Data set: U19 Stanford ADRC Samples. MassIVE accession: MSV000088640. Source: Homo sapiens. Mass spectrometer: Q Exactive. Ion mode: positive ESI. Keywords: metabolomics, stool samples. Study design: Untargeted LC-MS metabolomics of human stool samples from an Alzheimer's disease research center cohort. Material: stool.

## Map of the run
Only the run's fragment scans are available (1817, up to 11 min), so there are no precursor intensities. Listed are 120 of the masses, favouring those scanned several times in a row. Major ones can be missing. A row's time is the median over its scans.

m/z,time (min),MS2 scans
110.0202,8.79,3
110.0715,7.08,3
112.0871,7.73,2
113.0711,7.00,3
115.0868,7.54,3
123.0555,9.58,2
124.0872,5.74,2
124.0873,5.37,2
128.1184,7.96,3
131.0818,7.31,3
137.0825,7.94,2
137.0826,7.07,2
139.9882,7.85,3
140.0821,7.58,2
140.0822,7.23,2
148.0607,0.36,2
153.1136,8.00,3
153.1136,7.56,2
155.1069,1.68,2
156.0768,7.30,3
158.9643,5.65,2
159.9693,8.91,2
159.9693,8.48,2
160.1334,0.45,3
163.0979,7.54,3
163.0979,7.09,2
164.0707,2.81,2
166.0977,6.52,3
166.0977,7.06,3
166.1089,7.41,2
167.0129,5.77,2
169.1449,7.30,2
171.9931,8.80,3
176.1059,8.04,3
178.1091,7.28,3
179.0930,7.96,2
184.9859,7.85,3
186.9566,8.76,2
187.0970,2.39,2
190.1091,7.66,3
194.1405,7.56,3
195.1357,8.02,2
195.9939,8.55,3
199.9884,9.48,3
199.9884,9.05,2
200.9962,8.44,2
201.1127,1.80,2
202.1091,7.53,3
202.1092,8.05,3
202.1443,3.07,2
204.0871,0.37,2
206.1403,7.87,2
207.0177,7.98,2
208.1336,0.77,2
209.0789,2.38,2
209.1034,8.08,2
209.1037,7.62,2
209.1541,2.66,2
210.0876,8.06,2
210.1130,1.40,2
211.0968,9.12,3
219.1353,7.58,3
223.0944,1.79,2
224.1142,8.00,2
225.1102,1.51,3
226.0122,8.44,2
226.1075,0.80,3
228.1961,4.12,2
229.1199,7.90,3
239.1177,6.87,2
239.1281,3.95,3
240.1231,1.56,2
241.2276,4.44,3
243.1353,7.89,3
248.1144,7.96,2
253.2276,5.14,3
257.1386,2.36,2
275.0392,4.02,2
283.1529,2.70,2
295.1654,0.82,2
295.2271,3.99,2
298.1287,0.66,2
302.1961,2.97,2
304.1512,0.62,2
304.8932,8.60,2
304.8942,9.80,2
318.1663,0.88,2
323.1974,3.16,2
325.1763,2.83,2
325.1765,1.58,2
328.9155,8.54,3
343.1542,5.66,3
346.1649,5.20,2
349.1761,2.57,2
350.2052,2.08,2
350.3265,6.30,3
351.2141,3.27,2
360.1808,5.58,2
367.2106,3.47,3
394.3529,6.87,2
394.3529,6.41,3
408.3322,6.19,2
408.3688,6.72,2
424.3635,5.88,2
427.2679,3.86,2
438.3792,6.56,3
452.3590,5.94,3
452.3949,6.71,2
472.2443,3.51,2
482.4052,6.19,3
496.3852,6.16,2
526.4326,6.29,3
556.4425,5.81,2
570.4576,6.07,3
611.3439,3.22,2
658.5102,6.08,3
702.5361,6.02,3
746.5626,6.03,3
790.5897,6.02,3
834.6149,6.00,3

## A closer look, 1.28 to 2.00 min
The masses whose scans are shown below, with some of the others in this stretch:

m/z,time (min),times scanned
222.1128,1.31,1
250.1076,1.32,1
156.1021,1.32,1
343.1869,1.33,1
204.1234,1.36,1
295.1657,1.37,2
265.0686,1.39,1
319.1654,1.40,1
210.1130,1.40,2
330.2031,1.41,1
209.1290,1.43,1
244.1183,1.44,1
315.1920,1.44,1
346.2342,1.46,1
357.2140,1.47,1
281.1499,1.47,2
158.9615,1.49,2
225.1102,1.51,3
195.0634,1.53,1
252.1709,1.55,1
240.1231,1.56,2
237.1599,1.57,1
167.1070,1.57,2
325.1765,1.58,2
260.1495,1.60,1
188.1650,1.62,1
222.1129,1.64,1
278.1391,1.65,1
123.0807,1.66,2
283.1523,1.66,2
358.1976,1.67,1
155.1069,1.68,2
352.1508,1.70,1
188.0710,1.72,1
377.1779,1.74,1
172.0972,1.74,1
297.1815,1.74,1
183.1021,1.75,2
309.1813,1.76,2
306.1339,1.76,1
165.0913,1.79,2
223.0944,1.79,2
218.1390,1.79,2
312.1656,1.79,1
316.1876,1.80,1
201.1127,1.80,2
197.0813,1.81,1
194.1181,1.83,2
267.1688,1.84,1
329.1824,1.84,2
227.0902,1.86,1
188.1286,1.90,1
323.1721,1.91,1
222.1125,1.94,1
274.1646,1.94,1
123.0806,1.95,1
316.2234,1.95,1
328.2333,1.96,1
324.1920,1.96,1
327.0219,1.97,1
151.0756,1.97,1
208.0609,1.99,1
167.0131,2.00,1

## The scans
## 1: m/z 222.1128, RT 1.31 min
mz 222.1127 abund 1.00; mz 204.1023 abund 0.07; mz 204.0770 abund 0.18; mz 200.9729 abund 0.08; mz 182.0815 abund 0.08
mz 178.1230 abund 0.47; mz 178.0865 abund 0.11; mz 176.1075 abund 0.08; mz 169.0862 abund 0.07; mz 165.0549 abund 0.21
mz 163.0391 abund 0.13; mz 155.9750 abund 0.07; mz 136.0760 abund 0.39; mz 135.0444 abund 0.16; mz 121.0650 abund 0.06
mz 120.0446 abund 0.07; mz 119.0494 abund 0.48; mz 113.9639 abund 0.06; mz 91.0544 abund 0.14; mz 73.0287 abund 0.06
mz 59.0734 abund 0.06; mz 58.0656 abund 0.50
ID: The ion is C12H16NO3+. Estimated probability 1.00.
Peak formulas, by exact mass: m/z 58.0656 C3H8N+ loss of C9H8O3 | m/z 73.0287 C3H5O2+ loss of C9H11NO | m/z 91.0544 C7H7+ loss of C5H9NO3 | m/z 119.0494 C8H7O+ loss of C4H9NO2 | m/z 120.0446 C7H6NO+ loss of C5H10O2 | m/z 121.0650 C8H9O+ loss of C4H7NO2 | m/z 135.0444 C8H7O2+ loss of C4H9NO | m/z 136.0760 C8H10NO+ loss of C4H6O2 | m/z 163.0391 C9H7O3+ loss of C3H9N | m/z 165.0549 C9H9O3+ loss of C3H7N | m/z 169.0862 C9H13O3+ loss of C3H3N | m/z 176.1075 C11H14NO+ loss of CH2O2 | m/z 178.0865 C10H12NO2+ loss of C2H4O | m/z 178.1230 C11H16NO+ loss of CO2 | m/z 182.0815 C9H12NO3+ loss of C3H4 | m/z 204.1023 C12H14NO2+ loss of H2O | m/z 222.1127 C12H16NO3+ precursor

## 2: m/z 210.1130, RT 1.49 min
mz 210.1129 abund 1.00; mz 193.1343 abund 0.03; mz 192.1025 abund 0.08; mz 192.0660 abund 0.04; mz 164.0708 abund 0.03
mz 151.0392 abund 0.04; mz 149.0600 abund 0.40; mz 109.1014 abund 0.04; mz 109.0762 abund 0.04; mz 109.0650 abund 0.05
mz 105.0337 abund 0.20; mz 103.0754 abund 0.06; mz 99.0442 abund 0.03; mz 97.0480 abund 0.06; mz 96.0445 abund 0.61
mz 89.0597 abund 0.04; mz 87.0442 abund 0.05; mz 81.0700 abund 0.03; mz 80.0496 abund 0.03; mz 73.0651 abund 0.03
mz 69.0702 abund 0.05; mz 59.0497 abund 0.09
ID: The ion is C11H16NO3+. Estimated probability 0.96.
Candidates for C11H15NO3 [M+H]+, with the chance of each: N,N-bis(2-hydroxyethyl)benzamide, O=C(c1ccccc1)N(CCO)CCO: 21% | other: 79%
Peak formulas, by exact mass: m/z 59.0497 C3H7O+ loss of C8H9NO2 | m/z 69.0702 C5H9+ loss of C6H7NO3 | m/z 73.0651 C4H9O+ loss of C7H7NO2 | m/z 80.0496 C5H6N+ loss of C6H10O3 | m/z 81.0700 C6H9+ loss of C5H7NO3 | m/z 87.0442 C4H7O2+ loss of C7H9NO | m/z 96.0445 C5H6NO+ loss of C6H10O2 | m/z 99.0442 C5H7O2+ loss of C6H9NO | m/z 103.0754 C5H11O2+ loss of C6H5NO | m/z 105.0337 C7H5O+ loss of C4H11NO2 | m/z 109.0650 C7H9O+ loss of C4H7NO2 | m/z 109.1014 C8H13+ loss of C3H3NO3 | m/z 149.0600 C9H9O2+ loss of C2H7NO | m/z 151.0392 C8H7O3+ loss of C3H9N | m/z 164.0708 C9H10NO2+ loss of C2H6O | m/z 192.1025 C11H14NO2+ loss of H2O | m/z 210.1129 C11H16NO3+ precursor

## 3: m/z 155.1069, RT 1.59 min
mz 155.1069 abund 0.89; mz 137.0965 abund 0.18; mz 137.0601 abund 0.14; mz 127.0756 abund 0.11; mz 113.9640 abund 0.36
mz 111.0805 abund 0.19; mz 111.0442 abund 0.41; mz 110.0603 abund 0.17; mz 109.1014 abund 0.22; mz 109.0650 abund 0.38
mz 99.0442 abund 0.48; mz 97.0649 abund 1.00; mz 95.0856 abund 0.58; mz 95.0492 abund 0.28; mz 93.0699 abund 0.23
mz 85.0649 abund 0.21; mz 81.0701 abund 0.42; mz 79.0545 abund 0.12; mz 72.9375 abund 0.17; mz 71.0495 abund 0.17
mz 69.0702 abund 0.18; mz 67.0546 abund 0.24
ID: The ion is C9H15O2+. Estimated probability 1.00.
Peak formulas, by exact mass: m/z 67.0546 C5H7+ loss of C4H8O2 | m/z 69.0702 C5H9+ loss of C4H6O2 | m/z 71.0495 C4H7O+ loss of C5H8O | m/z 79.0545 C6H7+ loss of C3H8O2 | m/z 81.0701 C6H9+ loss of C3H6O2 | m/z 85.0649 C5H9O+ loss of C4H6O | m/z 93.0699 C7H9+ loss of C2H6O2 | m/z 95.0492 C6H7O+ loss of C3H8O | m/z 95.0856 C7H11+ loss of C2H4O2 | m/z 97.0649 C6H9O+ loss of C3H6O | m/z 99.0442 C5H7O2+ loss of C4H8 | m/z 109.0650 C7H9O+ loss of C2H6O | m/z 109.1014 C8H13+ loss of CH2O2 | m/z 111.0442 C6H7O2+ loss of C3H8 | m/z 111.0805 C7H11O+ loss of C2H4O | m/z 127.0756 C7H11O2+ loss of C2H4 | m/z 137.0965 C9H13O+ loss of H2O | m/z 155.1069 C9H15O2+ precursor

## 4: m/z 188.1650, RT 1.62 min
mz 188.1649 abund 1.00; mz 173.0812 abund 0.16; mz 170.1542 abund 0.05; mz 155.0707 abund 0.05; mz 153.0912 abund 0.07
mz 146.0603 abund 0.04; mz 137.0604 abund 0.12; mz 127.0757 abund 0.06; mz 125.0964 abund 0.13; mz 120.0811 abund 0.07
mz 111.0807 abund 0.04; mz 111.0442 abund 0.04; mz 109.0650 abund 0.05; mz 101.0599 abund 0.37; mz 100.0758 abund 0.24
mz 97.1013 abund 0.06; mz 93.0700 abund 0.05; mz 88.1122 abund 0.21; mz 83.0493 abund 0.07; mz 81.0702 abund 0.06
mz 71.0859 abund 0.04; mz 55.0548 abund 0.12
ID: Likely formula C10H21NO2 ([M+H]+, ion C10H22NO2+). Estimated probability 0.97.
Candidates for C10H21NO2 [M+H]+, with the chance of each: 5-(3-methylbutylamino)pentanoic acid, CC(C)CCNCCCCC(=O)O: 6% | 5-(pentylamino)pentanoic acid, CCCCCNCCCCC(=O)O: 4% | other: 90%
Peak formulas, by exact mass: m/z 55.0548 C4H7+ loss of C6H15NO2 | m/z 71.0859 C5H11+ loss of C5H11NO2 | m/z 81.0702 C6H9+ | m/z 83.0493 C5H7O+ | m/z 88.1122 C5H14N+ loss of C5H8O2 | m/z 93.0700 C7H9+ | m/z 97.1013 C7H13+ loss of C3H9NO2 | m/z 100.0758 C5H10NO+ loss of C5H12O | m/z 101.0599 C5H9O2+ loss of C5H13N | m/z 111.0807 C7H11O+ | m/z 125.0964 C8H13O+ | m/z 170.1542 C10H20NO+ loss of H2O | m/z 188.1649 C10H22NO2+ precursor

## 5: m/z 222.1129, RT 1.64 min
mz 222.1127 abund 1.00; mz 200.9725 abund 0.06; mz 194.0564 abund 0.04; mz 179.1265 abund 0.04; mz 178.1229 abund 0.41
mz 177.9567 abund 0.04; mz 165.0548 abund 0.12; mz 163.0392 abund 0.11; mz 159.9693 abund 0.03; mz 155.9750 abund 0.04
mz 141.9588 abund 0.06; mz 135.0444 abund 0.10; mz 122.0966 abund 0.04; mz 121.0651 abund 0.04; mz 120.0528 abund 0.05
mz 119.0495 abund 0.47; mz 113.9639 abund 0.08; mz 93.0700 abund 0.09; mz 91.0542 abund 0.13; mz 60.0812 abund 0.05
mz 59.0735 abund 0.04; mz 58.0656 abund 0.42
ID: The ion is C12H16NO3+. Estimated probability 1.00.
Peak formulas, by exact mass: m/z 58.0656 C3H8N+ loss of C9H8O3 | m/z 60.0812 C3H10N+ loss of C9H6O3 | m/z 91.0542 C7H7+ loss of C5H9NO3 | m/z 93.0700 C7H9+ loss of C5H7NO3 | m/z 119.0495 C8H7O+ loss of C4H9NO2 | m/z 121.0651 C8H9O+ loss of C4H7NO2 | m/z 122.0966 C8H12N+ loss of C4H4O3 | m/z 135.0444 C8H7O2+ loss of C4H9NO | m/z 163.0392 C9H7O3+ loss of C3H9N | m/z 165.0548 C9H9O3+ loss of C3H7N | m/z 178.1229 C11H16NO+ loss of CO2 | m/z 222.1127 C12H16NO3+ precursor

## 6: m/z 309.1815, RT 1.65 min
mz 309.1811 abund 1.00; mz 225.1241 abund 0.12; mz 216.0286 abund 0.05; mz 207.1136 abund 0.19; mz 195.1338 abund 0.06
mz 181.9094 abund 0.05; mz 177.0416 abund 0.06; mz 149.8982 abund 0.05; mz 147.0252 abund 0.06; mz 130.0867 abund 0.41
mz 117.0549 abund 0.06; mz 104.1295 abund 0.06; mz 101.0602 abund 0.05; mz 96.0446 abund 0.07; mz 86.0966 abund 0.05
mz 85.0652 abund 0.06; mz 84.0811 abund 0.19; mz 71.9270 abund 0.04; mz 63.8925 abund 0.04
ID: The ion is C16H25N2O4+. Estimated probability 0.95.
Peak formulas, by exact mass: m/z 84.0811 C5H10N+ | m/z 85.0652 C5H9O+ | m/z 86.0966 C5H12N+ | m/z 96.0446 C5H6NO+ | m/z 101.0602 C5H9O2+ | m/z 117.0549 C5H9O3+ loss of C11H16N2O | m/z 130.0867 C6H12NO2+ loss of C10H13NO2 | m/z 177.0416 C9H7NO3+• | m/z 195.1338 C7H19N2O4+ loss of C9H6 | m/z 207.1136 C11H15N2O2+ loss of C5H10O2 | m/z 225.1241 C11H17N2O3+ loss of C5H8O | m/z 309.1811 C16H25N2O4+ precursor

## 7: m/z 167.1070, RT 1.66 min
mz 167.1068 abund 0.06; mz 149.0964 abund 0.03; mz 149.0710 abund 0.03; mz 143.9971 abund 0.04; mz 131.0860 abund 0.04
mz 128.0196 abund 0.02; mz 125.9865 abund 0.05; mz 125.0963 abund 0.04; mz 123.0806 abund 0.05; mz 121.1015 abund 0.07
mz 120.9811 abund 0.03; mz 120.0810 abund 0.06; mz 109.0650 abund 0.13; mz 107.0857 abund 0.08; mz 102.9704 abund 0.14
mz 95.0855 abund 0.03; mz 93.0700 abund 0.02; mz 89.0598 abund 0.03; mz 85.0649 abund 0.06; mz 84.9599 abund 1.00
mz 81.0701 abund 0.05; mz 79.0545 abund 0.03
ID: Likely formula C10H14O2 ([M+H]+, ion C10H15O2+). Some main peaks are unassigned, so the spectrum may be mixed.

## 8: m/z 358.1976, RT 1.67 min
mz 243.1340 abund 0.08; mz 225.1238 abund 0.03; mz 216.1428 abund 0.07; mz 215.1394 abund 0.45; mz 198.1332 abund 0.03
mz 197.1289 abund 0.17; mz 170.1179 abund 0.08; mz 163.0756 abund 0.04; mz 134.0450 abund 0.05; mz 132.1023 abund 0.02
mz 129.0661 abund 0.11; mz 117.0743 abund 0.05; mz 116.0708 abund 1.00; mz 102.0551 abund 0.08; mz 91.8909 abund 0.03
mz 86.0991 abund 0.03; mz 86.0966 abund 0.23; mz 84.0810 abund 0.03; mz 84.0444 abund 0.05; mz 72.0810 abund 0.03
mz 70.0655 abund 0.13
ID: Tentatively Glu-Ile-Pro, CCC(C)C(NC(=O)C(N)CCC(=O)O)C(=O)N1CCCC1C(=O)O or a related isomer (C16H27N3O6, [M+H]+). Estimated probability 0.51. Likely class: Carboxylic acids and derivatives.
Candidates for C16H27N3O6 [M+H]+, with the chance of each: Glu-Ile-Pro, CCC(C)C(NC(=O)C(N)CCC(=O)O)C(=O)N1CCCC1C(=O)O: 24% | Glu-Leu-Pro, CC(C)CC(NC(=O)C(N)CCC(=O)O)C(=O)N1CCCC1C(=O)O: 11% | other: 65%
Peak formulas, by exact mass: m/z 70.0655 C4H8N+ | m/z 84.0444 C4H6NO+ | m/z 86.0966 C5H12N+ | m/z 102.0551 C4H8NO2+ | m/z 116.0708 C5H10NO2+ | m/z 129.0661 C5H9N2O2+ | m/z 134.0450 C4H8NO4+ | m/z 163.0756 C10H11O2+ loss of C6H17N3O4 | m/z 170.1179 C9H16NO2+ loss of C7H12N2O4 | m/z 197.1289 C10H17N2O2+ loss of C6H11NO4 | m/z 215.1394 C10H19N2O3+ loss of C6H9NO3 | m/z 243.1340 C11H19N2O4+ loss of C5H9NO2

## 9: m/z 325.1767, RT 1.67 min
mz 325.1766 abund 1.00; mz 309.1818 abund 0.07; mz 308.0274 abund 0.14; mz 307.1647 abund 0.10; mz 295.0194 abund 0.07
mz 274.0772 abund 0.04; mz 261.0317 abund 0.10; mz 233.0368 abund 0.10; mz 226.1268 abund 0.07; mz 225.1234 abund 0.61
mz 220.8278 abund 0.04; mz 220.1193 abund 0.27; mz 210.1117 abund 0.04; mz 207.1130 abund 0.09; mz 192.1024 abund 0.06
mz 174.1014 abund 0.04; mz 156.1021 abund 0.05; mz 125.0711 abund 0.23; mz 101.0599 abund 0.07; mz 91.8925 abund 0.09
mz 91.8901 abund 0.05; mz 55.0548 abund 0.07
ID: Best ion formula, uncertain: C16H25N2O5+. This scan alone may not settle the call. Estimated probability 0.82.
Peak formulas, by exact mass: m/z 55.0548 C4H7+ | m/z 101.0599 C5H9O2+ | m/z 125.0711 C6H9N2O+ | m/z 156.1021 C8H14NO2+ loss of C8H11NO3 | m/z 192.1024 C11H14NO2+ loss of C5H11NO3 | m/z 207.1130 C11H15N2O2+ loss of C5H10O3 | m/z 220.1193 C9H18NO5+ loss of C7H7N | m/z 225.1234 C11H17N2O3+ loss of C5H8O2 | m/z 325.1766 C16H25N2O5+ precursor

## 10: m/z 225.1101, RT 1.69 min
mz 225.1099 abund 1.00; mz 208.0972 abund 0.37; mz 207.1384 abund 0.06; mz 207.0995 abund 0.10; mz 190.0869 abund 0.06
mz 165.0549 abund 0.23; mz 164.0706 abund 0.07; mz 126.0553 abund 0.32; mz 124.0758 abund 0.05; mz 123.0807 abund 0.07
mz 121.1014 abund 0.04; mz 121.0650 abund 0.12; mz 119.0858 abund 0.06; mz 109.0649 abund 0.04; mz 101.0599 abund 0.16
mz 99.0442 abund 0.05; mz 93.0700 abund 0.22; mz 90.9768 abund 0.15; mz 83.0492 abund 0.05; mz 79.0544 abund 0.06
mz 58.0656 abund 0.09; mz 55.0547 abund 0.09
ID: Likely formula C10H18O4 ([M+Na]+, ion C10H18NaO4+).

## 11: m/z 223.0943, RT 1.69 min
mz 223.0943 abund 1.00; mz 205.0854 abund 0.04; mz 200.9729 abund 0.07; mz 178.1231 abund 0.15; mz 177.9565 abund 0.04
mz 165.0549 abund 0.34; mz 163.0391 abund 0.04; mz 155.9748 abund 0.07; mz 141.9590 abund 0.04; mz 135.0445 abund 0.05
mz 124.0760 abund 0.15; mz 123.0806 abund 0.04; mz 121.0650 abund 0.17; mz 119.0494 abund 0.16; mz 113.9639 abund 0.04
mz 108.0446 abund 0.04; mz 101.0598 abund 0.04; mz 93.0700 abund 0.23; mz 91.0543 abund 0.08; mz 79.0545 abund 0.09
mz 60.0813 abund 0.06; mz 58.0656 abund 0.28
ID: Likely formula C10H16O4 ([M+Na]+, ion C10H16NaO4+).

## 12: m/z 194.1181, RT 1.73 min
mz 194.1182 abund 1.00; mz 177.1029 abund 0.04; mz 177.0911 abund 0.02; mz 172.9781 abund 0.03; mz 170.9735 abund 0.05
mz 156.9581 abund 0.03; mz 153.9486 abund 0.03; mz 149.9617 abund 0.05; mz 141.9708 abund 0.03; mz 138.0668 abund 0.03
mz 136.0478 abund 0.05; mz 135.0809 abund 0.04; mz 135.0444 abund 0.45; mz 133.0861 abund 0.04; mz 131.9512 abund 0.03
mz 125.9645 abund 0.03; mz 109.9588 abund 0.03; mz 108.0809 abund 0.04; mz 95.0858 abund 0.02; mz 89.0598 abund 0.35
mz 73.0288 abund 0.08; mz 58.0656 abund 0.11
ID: Best ion formula, uncertain: C11H16NO2+. Estimated probability 0.66.
Candidates for C11H16NO2 [M]+, with the chance of each: (3-carboxyphenyl)methyl-trimethylazanium, C[N+](C)(C)Cc1cccc(C(=O)O)c1: 30% | (4-carboxyphenyl)methyl-trimethylazanium, C[N+](C)(C)Cc1ccc(C(=O)O)cc1: 5% | other: 65%
Peak formulas, by exact mass: m/z 58.0656 C3H8N+ loss of C8H8O2 | m/z 73.0288 C3H5O2+ loss of C8H11N | m/z 95.0858 C7H11+ loss of C4H5NO2 | m/z 108.0809 C7H10N+ loss of C4H6O2 | m/z 135.0444 C8H7O2+ loss of C3H9N | m/z 135.0809 C9H11O+ loss of C2H5NO | m/z 177.0911 C11H13O2+ loss of NH3 | m/z 194.1182 C11H16NO2+ precursor

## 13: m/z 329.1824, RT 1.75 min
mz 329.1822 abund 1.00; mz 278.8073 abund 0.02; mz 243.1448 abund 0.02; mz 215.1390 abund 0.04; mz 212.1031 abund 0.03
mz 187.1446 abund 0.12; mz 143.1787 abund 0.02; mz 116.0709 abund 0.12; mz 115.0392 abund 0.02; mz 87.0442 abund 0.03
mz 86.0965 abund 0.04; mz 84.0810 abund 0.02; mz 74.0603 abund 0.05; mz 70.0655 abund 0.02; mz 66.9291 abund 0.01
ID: Best ion formula, uncertain: C14H25N4O5+. This scan alone may not settle the call. Estimated probability 0.72.
Candidates for C14H24N4O5 [M+H]+, with the chance of each: CC(N)C(=O)NC(C)C(=O)NC(C)C(=O)N1CCCC1C(=O)O: 22% | Asn-Val-Pro, CC(C)C(NC(=O)C(N)CC(N)=O)C(=O)N1CCCC1C(=O)O: 5% | other: 73%
Peak formulas, by exact mass: m/z 70.0655 C4H8N+ | m/z 74.0603 C3H8NO+ | m/z 84.0810 C5H10N+ | m/z 86.0965 C5H12N+ | m/z 87.0442 C4H7O2+ | m/z 115.0392 C5H7O3+ | m/z 116.0709 C5H10NO2+ | m/z 187.1446 C9H19N2O2+ loss of C5H6N2O3 | m/z 212.1031 C9H14N3O3+ loss of C5H11NO2 | m/z 215.1390 C10H19N2O3+ loss of C4H6N2O2 | m/z 243.1448 C10H19N4O3+ loss of C4H6O2 | m/z 329.1822 C14H25N4O5+ precursor

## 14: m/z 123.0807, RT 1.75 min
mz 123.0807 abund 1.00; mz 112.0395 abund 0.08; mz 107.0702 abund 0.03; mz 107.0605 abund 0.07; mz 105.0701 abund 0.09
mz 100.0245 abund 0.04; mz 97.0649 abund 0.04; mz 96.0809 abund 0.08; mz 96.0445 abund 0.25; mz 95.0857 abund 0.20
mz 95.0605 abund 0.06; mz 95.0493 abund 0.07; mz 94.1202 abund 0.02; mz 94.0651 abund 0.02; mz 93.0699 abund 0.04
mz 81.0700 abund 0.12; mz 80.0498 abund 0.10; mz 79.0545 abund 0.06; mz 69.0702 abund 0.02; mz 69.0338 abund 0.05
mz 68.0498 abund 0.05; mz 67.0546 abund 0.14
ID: The ion is C8H11O+. May be an in-source fragment. Estimated probability 0.99.
Peak formulas, by exact mass: m/z 67.0546 C5H7+ loss of C3H4O | m/z 69.0338 C4H5O+ loss of C4H6 | m/z 69.0702 C5H9+ loss of C3H2O | m/z 79.0545 C6H7+ loss of C2H4O | m/z 81.0700 C6H9+ loss of C2H2O | m/z 93.0699 C7H9+ loss of CH2O | m/z 95.0493 C6H7O+ loss of C2H4 | m/z 95.0857 C7H11+ loss of CO | m/z 97.0649 C6H9O+ loss of C2H2 | m/z 105.0701 C8H9+ loss of H2O | m/z 123.0807 C8H11O+ precursor

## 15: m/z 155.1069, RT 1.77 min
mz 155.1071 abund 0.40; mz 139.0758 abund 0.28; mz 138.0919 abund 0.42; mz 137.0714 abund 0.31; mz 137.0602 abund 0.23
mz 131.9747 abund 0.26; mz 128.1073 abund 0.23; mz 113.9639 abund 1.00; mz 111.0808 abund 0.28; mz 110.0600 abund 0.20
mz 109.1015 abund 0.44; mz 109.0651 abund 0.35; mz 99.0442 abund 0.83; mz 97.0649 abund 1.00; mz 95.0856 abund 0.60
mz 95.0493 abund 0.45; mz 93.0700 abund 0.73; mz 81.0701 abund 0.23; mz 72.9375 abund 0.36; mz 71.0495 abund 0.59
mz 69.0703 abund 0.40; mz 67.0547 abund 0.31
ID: The ion is C9H15O2+. May be an in-source fragment. Estimated probability 1.00.
Peak formulas, by exact mass: m/z 67.0547 C5H7+ loss of C4H8O2 | m/z 69.0703 C5H9+ loss of C4H6O2 | m/z 71.0495 C4H7O+ loss of C5H8O | m/z 81.0701 C6H9+ loss of C3H6O2 | m/z 93.0700 C7H9+ loss of C2H6O2 | m/z 95.0493 C6H7O+ loss of C3H8O | m/z 95.0856 C7H11+ loss of C2H4O2 | m/z 97.0649 C6H9O+ loss of C3H6O | m/z 99.0442 C5H7O2+ loss of C4H8 | m/z 109.0651 C7H9O+ loss of C2H6O | m/z 109.1015 C8H13+ loss of CH2O2 | m/z 111.0808 C7H11O+ loss of C2H4O | m/z 139.0758 C8H11O2+ loss of CH4 | m/z 155.1071 C9H15O2+ precursor

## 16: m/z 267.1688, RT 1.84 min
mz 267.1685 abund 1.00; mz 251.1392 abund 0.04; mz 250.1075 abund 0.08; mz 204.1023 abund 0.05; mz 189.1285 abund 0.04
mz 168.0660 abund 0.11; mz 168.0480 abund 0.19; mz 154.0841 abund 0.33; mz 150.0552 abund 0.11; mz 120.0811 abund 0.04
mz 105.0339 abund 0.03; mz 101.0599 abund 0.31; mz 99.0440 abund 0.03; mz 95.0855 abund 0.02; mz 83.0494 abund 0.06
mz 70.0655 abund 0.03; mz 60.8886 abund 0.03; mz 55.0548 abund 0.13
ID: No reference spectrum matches. Formula: undetermined. Fragments with one fitting formula: 120.0811 C8H10N+, 101.0599 C5H9O2+, 99.0440 C5H7O2+, 95.0855 C7H11+, 83.0494 C5H7O+, 70.0655 C4H8N+, 55.0548 C4H7+.

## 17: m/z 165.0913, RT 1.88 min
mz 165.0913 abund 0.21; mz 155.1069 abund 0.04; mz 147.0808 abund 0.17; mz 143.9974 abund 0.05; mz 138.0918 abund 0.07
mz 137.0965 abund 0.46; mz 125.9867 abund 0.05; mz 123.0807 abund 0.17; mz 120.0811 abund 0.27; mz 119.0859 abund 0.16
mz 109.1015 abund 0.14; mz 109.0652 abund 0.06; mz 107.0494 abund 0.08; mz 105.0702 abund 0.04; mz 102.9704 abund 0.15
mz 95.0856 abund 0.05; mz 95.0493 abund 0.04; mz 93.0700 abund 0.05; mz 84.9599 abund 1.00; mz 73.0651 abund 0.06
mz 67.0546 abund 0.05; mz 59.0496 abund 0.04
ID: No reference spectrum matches. Formula: undetermined. Neutral losses: H2O to 147.0808, CO to 137.0965, C2H2O to 123.0807, CH2O2 to 119.0859. Fragments with one fitting formula: 137.0965 C9H13O+, 123.0807 C8H11O+, 120.0811 C8H10N+, 119.0859 C9H11+, 109.1015 C8H13+, 109.0652 C7H9O+, 107.0494 C7H7O+, 95.0856 C7H11+, 93.0700 C7H9+, 73.0651 C4H9O+, 67.0546 C5H7+.

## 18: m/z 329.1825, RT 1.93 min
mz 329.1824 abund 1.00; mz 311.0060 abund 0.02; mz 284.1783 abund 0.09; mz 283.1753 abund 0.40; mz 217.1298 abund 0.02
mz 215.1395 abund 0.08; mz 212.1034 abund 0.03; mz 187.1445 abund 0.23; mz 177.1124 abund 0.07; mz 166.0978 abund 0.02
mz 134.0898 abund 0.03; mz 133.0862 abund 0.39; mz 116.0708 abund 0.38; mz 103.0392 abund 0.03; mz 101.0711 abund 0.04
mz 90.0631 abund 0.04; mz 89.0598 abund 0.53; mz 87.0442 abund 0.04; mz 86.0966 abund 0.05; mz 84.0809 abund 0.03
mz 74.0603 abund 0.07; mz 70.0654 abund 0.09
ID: Best ion formula, uncertain: C14H25N4O5+. This scan alone may not settle the call. Estimated probability 0.70.
Candidates for C14H24N4O5 [M+H]+, with the chance of each: CC(N)C(=O)NC(C)C(=O)NC(C)C(=O)N1CCCC1C(=O)O: 22% | Asn-Val-Pro, CC(C)C(NC(=O)C(N)CC(N)=O)C(=O)N1CCCC1C(=O)O: 5% | other: 73%
Peak formulas, by exact mass: m/z 70.0654 C4H8N+ | m/z 74.0603 C3H8NO+ | m/z 84.0809 C5H10N+ | m/z 86.0966 C5H12N+ | m/z 87.0442 C4H7O2+ | m/z 89.0598 C4H9O2+ | m/z 101.0711 C4H9N2O+ | m/z 103.0392 C4H7O3+ | m/z 116.0708 C5H10NO2+ | m/z 133.0862 C6H13O3+ loss of C8H12N4O2 | m/z 177.1124 C8H17O4+ loss of C6H8N4O | m/z 187.1445 C9H19N2O2+ loss of C5H6N2O3 | m/z 212.1034 C9H14N3O3+ loss of C5H11NO2 | m/z 215.1395 C10H19N2O3+ loss of C4H6N2O2 | m/z 329.1824 C14H25N4O5+ precursor

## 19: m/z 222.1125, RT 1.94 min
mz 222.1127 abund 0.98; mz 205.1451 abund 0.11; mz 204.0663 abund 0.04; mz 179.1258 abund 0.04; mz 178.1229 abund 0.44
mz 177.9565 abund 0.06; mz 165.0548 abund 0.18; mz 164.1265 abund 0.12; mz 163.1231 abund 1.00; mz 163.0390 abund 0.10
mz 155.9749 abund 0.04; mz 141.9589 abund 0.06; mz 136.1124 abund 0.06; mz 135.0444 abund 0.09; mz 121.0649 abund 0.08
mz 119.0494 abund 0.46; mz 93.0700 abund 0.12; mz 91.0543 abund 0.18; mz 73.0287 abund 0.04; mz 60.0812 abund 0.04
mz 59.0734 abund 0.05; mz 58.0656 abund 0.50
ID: Best ion formula, uncertain: C12H16NO3+. Estimated probability 0.84.
Peak formulas, by exact mass: m/z 58.0656 C3H8N+ loss of C9H8O3 | m/z 73.0287 C3H5O2+ loss of C9H11NO | m/z 91.0543 C7H7+ loss of C5H9NO3 | m/z 93.0700 C7H9+ loss of C5H7NO3 | m/z 119.0494 C8H7O+ loss of C4H9NO2 | m/z 121.0649 C8H9O+ loss of C4H7NO2 | m/z 135.0444 C8H7O2+ loss of C4H9NO | m/z 136.1124 C9H14N+ loss of C3H2O3 | m/z 163.0390 C9H7O3+ loss of C3H9N | m/z 165.0548 C9H9O3+ loss of C3H7N | m/z 178.1229 C11H16NO+ loss of CO2 | m/z 222.1127 C12H16NO3+ precursor

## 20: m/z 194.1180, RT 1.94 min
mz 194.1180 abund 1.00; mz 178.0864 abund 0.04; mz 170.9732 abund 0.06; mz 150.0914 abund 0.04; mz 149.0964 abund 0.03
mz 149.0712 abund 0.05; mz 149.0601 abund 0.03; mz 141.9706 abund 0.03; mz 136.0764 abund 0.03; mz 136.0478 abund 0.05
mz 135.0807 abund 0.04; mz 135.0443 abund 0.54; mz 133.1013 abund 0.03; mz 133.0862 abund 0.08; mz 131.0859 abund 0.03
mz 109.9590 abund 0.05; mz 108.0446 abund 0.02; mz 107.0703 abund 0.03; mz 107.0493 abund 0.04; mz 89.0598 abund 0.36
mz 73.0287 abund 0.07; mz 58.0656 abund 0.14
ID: Best ion formula, uncertain: C11H16NO2+. Estimated probability 0.66.
Candidates for C11H16NO2 [M]+, with the chance of each: (3-carboxyphenyl)methyl-trimethylazanium, C[N+](C)(C)Cc1cccc(C(=O)O)c1: 29% | (4-carboxyphenyl)methyl-trimethylazanium, C[N+](C)(C)Cc1ccc(C(=O)O)cc1: 5% | other: 66%
Peak formulas, by exact mass: m/z 58.0656 C3H8N+ loss of C8H8O2 | m/z 73.0287 C3H5O2+ loss of C8H11N | m/z 107.0493 C7H7O+ loss of C4H9NO | m/z 108.0446 C6H6NO+ loss of C5H10O | m/z 131.0859 C10H11+ loss of CH5NO2 | m/z 133.1013 C10H13+ loss of CH3NO2 | m/z 135.0443 C8H7O2+ loss of C3H9N | m/z 135.0807 C9H11O+ loss of C2H5NO | m/z 136.0764 C8H10NO+ loss of C3H6O | m/z 149.0601 C9H9O2+ loss of C2H7N | m/z 149.0964 C10H13O+ loss of CH3NO | m/z 150.0914 C9H12NO+ loss of C2H4O | m/z 178.0864 C10H12NO2+ loss of CH4 | m/z 194.1180 C11H16NO2+ precursor

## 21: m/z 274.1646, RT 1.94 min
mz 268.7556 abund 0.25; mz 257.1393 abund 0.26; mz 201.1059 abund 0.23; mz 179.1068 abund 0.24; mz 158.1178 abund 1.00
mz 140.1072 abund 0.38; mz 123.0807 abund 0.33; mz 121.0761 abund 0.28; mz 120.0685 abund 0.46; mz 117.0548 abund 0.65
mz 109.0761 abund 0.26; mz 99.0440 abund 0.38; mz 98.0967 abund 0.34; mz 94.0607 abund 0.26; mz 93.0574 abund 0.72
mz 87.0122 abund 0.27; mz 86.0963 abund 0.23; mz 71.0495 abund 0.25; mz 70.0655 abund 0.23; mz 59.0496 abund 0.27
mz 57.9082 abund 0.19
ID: Likely formula C13H23NO5 ([M+H]+, ion C13H24NO5+). This scan alone may not settle the call. Estimated probability 0.74.
Peak formulas, by exact mass: m/z 59.0496 C3H7O+ | m/z 70.0655 C4H8N+ | m/z 71.0495 C4H7O+ | m/z 86.0963 C5H12N+ loss of C8H12O5 | m/z 93.0574 C6H7N+• | m/z 98.0967 C6H12N+ loss of C7H12O5 | m/z 99.0440 C5H7O2+ loss of C8H17NO3 | m/z 117.0548 C5H9O3+ loss of C8H15NO2 | m/z 123.0807 C8H11O+ loss of C5H13NO4 | m/z 140.1072 C8H14NO+ loss of C5H10O4 | m/z 158.1178 C8H16NO2+ loss of C5H8O3 | m/z 179.1068 C11H15O2+ | m/z 257.1393 C13H21O5+ loss of NH3

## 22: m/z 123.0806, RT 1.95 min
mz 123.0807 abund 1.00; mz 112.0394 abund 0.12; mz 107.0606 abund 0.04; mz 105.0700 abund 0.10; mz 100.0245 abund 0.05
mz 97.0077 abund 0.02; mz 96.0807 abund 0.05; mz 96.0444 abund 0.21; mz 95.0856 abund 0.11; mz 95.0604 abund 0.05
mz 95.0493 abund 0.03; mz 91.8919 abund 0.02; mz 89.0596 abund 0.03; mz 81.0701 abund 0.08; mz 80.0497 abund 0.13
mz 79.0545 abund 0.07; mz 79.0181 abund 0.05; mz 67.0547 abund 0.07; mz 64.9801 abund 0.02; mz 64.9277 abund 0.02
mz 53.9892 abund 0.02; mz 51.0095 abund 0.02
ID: The ion is C8H11O+. May be an in-source fragment.

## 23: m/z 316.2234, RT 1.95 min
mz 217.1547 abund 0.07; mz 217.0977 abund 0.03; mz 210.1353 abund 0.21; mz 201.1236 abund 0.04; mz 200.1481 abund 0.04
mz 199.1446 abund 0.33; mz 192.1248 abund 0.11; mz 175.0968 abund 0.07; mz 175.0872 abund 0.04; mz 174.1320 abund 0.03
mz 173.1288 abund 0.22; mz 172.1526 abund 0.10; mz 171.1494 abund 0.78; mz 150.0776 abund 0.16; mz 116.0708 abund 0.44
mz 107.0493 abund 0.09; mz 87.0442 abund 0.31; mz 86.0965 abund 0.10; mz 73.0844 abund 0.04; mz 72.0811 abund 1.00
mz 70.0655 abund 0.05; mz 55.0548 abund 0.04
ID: Tentatively CC(C)C(N)C(=O)NC(C(=O)NC(C(=O)O)C(C)C)C(C)C or a related isomer (C15H29N3O4, [M+H]+). Estimated probability 0.68. Likely class: Polypeptides.
Peak formulas, by exact mass: m/z 70.0655 C4H8N+ | m/z 72.0811 C4H10N+ | m/z 86.0965 C5H12N+ | m/z 87.0442 C4H7O2+ | m/z 107.0493 C7H7O+ | m/z 116.0708 C5H10NO2+ | m/z 171.1494 C9H19N2O+ loss of C6H11NO3 | m/z 173.1288 C8H17N2O2+ loss of C7H13NO2 | m/z 175.0968 C8H15O4+ loss of C7H15N3 | m/z 199.1446 C10H19N2O2+ loss of C5H11NO2 | m/z 217.1547 C10H21N2O3+ loss of C5H9NO

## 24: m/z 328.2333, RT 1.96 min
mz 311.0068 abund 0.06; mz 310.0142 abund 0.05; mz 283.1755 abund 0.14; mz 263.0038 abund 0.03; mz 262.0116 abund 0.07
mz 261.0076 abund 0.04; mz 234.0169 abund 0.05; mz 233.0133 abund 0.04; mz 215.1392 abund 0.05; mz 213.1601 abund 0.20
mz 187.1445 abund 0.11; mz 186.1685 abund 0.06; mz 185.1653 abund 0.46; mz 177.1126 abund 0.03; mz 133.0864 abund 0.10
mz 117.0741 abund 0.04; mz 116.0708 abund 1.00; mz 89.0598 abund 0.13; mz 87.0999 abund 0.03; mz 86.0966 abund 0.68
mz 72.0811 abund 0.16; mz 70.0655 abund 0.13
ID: Best ion formula, uncertain: C14H34NO7+. Estimated probability 0.87. Likely class: Organooxygen compounds. This scan alone may not settle the call.
Peak formulas, by exact mass: m/z 89.0598 C4H9O2+ | m/z 133.0864 C6H13O3+ | m/z 283.1755 C12H27O7+ loss of C2H7N

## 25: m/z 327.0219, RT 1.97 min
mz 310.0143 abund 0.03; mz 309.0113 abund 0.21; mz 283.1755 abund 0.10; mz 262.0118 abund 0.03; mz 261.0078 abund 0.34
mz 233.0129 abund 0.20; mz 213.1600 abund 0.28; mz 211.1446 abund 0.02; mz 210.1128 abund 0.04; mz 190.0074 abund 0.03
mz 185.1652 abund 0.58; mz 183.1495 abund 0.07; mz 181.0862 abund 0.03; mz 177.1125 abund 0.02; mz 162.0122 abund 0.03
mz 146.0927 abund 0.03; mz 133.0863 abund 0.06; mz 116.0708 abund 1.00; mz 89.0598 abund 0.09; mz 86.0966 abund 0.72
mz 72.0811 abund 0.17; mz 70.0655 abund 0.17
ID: Best ion formula, uncertain: C11H11N4O4S2+. This scan alone may not settle the call.

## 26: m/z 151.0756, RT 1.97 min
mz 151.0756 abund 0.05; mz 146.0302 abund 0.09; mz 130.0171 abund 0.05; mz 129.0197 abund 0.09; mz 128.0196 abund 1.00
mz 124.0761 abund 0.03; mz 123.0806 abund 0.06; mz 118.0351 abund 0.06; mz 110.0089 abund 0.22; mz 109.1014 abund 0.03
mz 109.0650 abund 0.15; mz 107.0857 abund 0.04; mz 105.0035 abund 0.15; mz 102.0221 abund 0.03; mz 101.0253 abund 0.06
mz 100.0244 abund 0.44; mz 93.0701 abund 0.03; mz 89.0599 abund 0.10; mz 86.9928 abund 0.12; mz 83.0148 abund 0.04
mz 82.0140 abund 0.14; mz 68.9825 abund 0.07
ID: Best ion formula, uncertain: C9H11O2+. This scan alone may not settle the call. Some main peaks are unassigned, so the spectrum may be mixed.

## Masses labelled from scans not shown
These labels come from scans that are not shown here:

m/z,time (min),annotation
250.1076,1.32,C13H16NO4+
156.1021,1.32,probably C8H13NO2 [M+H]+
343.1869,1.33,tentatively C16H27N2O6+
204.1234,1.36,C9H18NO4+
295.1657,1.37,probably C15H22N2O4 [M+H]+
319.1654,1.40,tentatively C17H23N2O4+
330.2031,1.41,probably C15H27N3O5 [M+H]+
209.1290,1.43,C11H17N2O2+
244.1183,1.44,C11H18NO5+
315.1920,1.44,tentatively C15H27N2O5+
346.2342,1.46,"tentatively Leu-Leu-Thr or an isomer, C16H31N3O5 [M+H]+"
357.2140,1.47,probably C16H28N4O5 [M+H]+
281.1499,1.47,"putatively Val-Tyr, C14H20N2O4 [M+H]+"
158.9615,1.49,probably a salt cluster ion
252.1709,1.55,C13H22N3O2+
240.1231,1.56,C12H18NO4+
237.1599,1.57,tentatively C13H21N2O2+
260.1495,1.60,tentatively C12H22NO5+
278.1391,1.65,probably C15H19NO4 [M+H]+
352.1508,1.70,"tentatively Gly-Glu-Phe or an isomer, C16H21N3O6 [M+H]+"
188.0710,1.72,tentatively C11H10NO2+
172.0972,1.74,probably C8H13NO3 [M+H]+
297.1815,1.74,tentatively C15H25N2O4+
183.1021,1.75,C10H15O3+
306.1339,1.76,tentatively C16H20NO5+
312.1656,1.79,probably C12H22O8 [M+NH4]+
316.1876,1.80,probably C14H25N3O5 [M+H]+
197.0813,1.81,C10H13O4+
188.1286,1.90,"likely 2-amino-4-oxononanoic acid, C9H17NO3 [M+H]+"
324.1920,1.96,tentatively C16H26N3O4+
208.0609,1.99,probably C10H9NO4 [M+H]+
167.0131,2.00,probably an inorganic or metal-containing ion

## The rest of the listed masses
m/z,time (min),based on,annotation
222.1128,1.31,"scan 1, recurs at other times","C12H16NO3+ (perhaps background, or a peak's tail)"
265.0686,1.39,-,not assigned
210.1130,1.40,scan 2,C11H16NO3+
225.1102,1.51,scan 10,probably C10H18O4 [M+Na]+
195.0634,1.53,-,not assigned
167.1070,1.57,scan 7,probably C10H14O2 [M+H]+ (the spectrum may be mixed)
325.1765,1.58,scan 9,tentatively C16H25N2O5+
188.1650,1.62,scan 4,probably C10H21NO2 [M+H]+
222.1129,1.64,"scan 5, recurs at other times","C12H16NO3+ (perhaps background, or a peak's tail)"
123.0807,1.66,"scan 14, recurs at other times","C8H11O+ (perhaps background, or a peak's tail)"
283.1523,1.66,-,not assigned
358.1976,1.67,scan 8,"tentatively Glu-Ile-Pro or an isomer, C16H27N3O6 [M+H]+"
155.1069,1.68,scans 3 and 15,C9H15O2+
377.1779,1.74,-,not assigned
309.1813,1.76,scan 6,C16H25N2O4+
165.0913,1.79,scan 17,not assigned
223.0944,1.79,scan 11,probably C10H16O4 [M+Na]+
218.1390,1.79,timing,probably [M+NH4]+ of the molecule that gives 223.0944 (C10H16O4)
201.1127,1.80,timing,probably [M+H]+ of the molecule that gives 223.0944 (C10H16O4)
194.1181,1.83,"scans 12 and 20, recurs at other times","tentatively C11H16NO2+ (perhaps background, or a peak's tail)"
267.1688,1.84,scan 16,not assigned
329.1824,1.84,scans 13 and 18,tentatively C14H25N4O5+
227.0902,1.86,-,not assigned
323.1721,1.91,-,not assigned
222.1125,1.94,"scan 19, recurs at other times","tentatively C12H16NO3+ (perhaps background, or a peak's tail)"
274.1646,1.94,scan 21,probably C13H23NO5 [M+H]+
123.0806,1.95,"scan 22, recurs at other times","probably C8H11O+ (perhaps background, or a peak's tail)"
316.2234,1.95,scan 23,"tentatively CC(C)C(N)C(=O)NC(C(=O)NC(C(=O)O)C(C)C)C(C)C or an isomer, C15H29N3O4 [M+H]+"
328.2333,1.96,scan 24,tentatively C14H34NO7+
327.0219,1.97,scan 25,tentatively C11H11N4O4S2+
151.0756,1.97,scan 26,tentatively C9H11O2+ (the spectrum may be mixed)

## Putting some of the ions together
- At 1.79 min, 3 masses probably come from one molecule, C10H16O4: 223.0944 [M+Na]+, 201.1127 [M+H]+ and 218.1390 [M+NH4]+.